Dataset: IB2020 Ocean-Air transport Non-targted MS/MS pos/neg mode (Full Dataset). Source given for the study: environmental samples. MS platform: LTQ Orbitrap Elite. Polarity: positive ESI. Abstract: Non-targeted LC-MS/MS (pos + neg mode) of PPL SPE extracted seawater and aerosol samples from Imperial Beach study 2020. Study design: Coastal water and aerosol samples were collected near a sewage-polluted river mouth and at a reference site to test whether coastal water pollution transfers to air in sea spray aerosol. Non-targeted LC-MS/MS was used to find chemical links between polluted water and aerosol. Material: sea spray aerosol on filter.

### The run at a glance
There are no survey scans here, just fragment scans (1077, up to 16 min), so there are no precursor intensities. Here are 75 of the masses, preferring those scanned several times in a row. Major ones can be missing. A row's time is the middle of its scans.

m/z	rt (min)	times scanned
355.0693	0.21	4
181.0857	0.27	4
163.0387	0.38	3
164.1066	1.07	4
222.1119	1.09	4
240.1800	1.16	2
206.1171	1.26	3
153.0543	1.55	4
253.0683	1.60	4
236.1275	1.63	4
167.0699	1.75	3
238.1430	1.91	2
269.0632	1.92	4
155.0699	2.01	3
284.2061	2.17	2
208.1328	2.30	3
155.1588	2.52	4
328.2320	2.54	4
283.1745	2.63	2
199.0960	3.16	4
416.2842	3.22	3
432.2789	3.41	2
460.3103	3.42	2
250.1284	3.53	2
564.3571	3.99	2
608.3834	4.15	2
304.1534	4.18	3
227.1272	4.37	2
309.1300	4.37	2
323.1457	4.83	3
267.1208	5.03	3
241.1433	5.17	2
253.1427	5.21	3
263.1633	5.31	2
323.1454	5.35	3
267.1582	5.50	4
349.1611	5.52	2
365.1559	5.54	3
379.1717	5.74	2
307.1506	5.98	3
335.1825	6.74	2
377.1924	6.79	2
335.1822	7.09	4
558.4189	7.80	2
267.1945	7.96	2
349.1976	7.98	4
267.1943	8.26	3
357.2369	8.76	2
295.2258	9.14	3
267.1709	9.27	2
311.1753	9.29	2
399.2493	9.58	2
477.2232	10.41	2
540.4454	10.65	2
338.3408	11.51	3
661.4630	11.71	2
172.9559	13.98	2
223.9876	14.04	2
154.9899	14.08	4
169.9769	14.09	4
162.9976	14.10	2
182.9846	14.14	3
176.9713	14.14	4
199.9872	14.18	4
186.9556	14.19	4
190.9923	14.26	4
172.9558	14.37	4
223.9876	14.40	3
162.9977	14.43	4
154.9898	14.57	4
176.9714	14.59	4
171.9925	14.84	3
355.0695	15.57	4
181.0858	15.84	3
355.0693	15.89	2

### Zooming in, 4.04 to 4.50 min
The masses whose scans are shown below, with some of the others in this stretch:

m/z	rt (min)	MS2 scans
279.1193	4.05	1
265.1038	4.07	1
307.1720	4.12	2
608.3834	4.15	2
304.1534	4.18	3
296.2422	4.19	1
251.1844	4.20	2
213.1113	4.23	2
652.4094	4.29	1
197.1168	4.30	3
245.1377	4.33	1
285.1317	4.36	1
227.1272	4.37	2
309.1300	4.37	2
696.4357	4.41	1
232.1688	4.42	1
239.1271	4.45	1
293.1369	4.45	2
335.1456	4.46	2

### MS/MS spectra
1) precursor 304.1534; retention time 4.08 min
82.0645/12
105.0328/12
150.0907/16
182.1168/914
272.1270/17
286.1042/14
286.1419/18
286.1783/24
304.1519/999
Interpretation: Neutral formula C17H21NO4 ([M+H]+); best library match Cocaine, SMILES COC(=O)C1C(OC(=O)c2ccccc2)CC2CCC1N2C. (Benzenoids / Benzene and substituted derivatives).
Assigned peaks: 82.0645 = C5H8N+; 105.0328 = C7H5O+ benzoyl; 150.0907 = C9H12NO+; 182.1168 = C10H16NO2+ from *C1CC2CCC(C1C(=O)OC)N2C; 272.1270 = C16H18NO3+ (loss of CH4O); 304.1519 = C17H22NO4+ (precursor)

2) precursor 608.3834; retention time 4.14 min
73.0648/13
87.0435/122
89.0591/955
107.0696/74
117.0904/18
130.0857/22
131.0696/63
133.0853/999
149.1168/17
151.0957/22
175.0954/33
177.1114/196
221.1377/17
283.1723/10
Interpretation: C26H54O14, [M+NH4]+: HO-PEG13-OH or an isomer (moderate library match). OCCOCCOCCOCCOCCOCCOCCOCCOCCOCCOCCOCCOCCO.
Assigned peaks: 73.0648 = C4H9O+; 87.0435 = C4H7O2+; 89.0591 = C4H9O2+; 117.0904 = C6H13O2+; 133.0853 = C6H13O3+; 177.1114 = C8H17O4+; 221.1377 = C10H21O5+

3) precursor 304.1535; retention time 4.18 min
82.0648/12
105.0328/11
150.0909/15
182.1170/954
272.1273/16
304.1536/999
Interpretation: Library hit: Cocaine; C17H21NO4; [M+H]+; COC(=O)C1C(OC(=O)c2ccccc2)CC2CCC1N2C. Class: Benzenoids > Benzene and substituted derivatives.
Assigned peaks: 82.0648 = C5H8N+; 105.0328 = C7H5O+ benzoyl; 150.0909 = C9H12NO+; 182.1170 = C10H16NO2+ from *C1CC2CCC(C1C(=O)OC)N2C; 272.1273 = C16H18NO3+ (loss of CH4O); 304.1536 = C17H22NO4+ (precursor)

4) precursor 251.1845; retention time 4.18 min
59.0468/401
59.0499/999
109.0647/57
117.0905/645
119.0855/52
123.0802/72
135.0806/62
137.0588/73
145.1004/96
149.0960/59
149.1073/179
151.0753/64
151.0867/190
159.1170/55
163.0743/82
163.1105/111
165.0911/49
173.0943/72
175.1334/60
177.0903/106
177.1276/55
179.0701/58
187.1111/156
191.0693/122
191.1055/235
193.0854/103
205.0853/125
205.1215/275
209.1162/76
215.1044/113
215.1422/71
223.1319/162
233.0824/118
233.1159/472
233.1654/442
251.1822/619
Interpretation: Ion C12H27O5+, likely [M+H]+ of C12H26O5; structure open.

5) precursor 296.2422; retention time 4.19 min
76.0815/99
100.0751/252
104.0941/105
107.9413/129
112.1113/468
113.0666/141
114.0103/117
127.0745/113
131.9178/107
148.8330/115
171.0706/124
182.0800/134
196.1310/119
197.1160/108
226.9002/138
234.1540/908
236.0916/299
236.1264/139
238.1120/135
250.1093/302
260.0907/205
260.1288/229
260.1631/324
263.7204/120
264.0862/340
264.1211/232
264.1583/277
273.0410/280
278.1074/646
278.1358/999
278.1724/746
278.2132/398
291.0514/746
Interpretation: Unassigned.

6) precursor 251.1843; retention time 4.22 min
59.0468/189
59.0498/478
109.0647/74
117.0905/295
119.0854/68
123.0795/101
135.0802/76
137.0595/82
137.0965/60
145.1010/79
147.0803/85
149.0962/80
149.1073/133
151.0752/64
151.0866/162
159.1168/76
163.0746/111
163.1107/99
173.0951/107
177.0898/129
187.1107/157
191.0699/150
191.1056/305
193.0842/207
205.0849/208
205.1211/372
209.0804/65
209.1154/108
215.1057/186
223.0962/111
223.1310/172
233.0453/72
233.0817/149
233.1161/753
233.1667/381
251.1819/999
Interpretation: Ion C12H27O5+, likely [M+H]+ of C12H26O5; structure open.

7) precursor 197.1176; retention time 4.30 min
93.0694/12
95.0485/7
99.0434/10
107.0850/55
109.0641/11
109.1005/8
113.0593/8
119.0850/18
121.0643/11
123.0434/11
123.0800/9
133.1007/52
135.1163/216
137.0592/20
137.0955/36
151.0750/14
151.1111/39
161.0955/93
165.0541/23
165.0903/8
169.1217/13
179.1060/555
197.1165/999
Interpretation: Neutral losses: H2O to 179.1060, 2 H2O to 161.0955. By mass alone: 151.1111 C10H15O+, 137.0955 C9H13O+, 135.1163 C10H15+, 133.1007 C10H13+, 107.0850 C8H11+.

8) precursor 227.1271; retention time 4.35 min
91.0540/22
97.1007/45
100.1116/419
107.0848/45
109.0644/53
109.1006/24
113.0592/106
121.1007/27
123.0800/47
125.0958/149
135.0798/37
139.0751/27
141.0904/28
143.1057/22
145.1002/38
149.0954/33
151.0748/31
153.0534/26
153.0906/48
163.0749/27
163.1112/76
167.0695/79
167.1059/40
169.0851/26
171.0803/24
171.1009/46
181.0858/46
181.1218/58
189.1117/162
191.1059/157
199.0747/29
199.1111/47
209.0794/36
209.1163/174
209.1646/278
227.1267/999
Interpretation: Ion C12H19O4+, likely [M+H]+ of C12H18O4; structure open.
Assigned peaks: 91.0540 = C7H7+; 97.1007 = C7H13+; 107.0848 = C8H11+; 109.0644 = C7H9O+; 109.1006 = C8H13+; 113.0592 = C6H9O2+; 121.1007 = C9H13+; 123.0800 = C8H11O+; 125.0958 = C8H13O+; 135.0798 = C9H11O+ (loss of C3H8O3); 139.0751 = C8H11O2+ (loss of C4H8O2); 141.0904 = C8H13O2+ (loss of C4H6O2); 143.1057 = C8H15O2+ (loss of C4H4O2); 145.1002 = C11H13+; 149.0954 = C10H13O+ (loss of C2H6O3); 151.0748 = C9H11O2+ (loss of C3H8O2); 153.0534 = C8H9O3+ (loss of C4H10O); 153.0906 = C9H13O2+ (loss of C3H6O2); 163.0749 = C10H11O2+; 163.1112 = C11H15O+ (loss of CH2O2 + H2O); 167.0695 = C9H11O3+ (loss of C3H8O); 167.1059 = C10H15O2+ (loss of C2H4O2); 169.0851 = C9H13O3+ (loss of C3H6O); 171.1009 = C9H15O3+ (loss of C3H4O); 181.0858 = C10H13O3+ (loss of C2H6O); 181.1218 = C11H17O2+ (loss of CH2O2); 189.1117 = C9H17O4+ (loss of C3H2); 191.1059 = C12H15O2+ (loss of 2 H2O); 209.1163 = C12H17O3+ (loss of H2O); 227.1267 = C12H19O4+ (precursor)

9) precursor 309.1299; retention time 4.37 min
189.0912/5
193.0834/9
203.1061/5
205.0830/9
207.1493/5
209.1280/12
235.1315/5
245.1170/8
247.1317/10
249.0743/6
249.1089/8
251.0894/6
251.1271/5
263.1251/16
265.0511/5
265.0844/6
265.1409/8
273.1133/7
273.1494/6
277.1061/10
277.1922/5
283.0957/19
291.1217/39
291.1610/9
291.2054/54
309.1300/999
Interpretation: Ion C14H22NaO6+, likely [M+Na]+ of C14H22O6; structure open.

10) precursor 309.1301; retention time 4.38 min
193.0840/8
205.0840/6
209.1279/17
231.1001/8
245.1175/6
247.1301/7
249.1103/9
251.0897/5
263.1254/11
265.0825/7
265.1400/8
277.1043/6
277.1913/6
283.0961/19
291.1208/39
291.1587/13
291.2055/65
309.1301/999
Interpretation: Ion C14H22NaO6+, likely [M+Na]+ of C14H22O6; structure open.

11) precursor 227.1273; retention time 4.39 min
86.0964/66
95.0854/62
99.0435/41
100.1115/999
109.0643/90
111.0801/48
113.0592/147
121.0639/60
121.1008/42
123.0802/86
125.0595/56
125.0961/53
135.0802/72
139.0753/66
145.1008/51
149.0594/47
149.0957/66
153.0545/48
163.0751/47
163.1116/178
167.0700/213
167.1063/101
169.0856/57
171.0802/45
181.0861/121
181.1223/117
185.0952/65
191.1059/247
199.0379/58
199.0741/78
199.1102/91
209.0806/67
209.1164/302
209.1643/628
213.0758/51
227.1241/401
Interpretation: Ion C12H19O4+, likely [M+H]+ of C12H18O4; structure open.

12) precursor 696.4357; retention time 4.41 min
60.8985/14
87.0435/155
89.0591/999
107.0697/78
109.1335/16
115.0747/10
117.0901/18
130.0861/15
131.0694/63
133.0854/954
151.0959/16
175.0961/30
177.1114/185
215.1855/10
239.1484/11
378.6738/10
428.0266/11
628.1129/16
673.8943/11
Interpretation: Likely HO-PEG15-OH, OCCOCCOCCOCCOCCOCCOCCOCCOCCOCCOCCOCCOCCOCCOCCO (C30H62O16, [M+NH4]+). Likely class: Organooxygen compounds.
Possible structures for C30H62O16 [M+NH4]+ (probability): HO-PEG15-OH, OCCOCCOCCOCCOCCOCCOCCOCCOCCOCCOCCOCCOCCOCCOCCO 0.89; none of these 0.11
Assigned peaks: 87.0435 = C4H7O2+; 89.0591 = C4H9O2+ from *CCOCCO; 107.0697 = C4H11O3+ from *OCCOCCO; 131.0694 = C6H11O3+; 133.0854 = C6H13O3+ from *CCOCCOCCO; 177.1114 = C8H17O4+ from *CCOCCOCCOCCO

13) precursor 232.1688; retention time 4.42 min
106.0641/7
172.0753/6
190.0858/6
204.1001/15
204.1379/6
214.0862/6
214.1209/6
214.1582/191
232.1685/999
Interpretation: Ion C15H22NO+, likely [M+H]+ of C15H21NO; structure open.
Possible structures for C15H21NO [M+H]+ (probability): 1,7,7-trimethyl-2-pyridin-2-ylbicyclo[2.2.1]heptan-2-ol, CC1(C)C2CCC1(C)C(O)(c1ccccn1)C2 0.13; 1,3,3-trimethyl-2-pyridin-2-ylbicyclo[2.2.1]heptan-2-ol, CC12CCC(C1)C(C)(C)C2(O)c1ccccn1 0.03; none of these 0.84
Assigned peaks: 214.1582 = C15H20N+ (loss of H2O); 232.1685 = C15H22NO+ (precursor)

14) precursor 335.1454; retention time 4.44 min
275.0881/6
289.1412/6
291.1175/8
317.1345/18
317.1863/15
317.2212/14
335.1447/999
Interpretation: The ion is C16H24NaO6+. This scan alone may not settle the call.

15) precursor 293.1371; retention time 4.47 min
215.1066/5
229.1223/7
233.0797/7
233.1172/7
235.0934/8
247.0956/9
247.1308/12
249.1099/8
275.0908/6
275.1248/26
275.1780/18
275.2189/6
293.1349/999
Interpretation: Neutral losses: CH2O2 to 247.1308, C2H6O to 247.0956, C2H4O2 to 233.1172, CH2O2 + H2O to 229.1223.

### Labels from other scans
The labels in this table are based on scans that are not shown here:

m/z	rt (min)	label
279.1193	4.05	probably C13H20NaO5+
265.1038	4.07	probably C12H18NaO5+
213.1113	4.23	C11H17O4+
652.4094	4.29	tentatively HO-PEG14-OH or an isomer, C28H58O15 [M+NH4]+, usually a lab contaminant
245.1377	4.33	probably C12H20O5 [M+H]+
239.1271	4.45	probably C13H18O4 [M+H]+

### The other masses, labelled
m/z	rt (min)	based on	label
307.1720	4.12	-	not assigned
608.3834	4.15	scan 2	tentatively HO-PEG13-OH or an isomer, C26H54O14 [M+NH4]+, usually a lab contaminant
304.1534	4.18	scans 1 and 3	putatively Cocaine, C17H21NO4 [M+H]+
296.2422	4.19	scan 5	not assigned
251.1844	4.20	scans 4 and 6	probably C12H26O5 [M+H]+
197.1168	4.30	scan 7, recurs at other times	not assigned (perhaps background, or a peak's tail)
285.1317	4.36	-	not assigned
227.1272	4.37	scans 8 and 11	probably C12H18O4 [M+H]+
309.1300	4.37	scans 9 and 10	probably C14H22O6 [M+Na]+
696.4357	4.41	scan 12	likely HO-PEG15-OH, C30H62O16 [M+NH4]+, usually a lab contaminant
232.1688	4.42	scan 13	probably C15H21NO [M+H]+
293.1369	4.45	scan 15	not assigned
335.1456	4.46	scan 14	probably C16H24NaO6+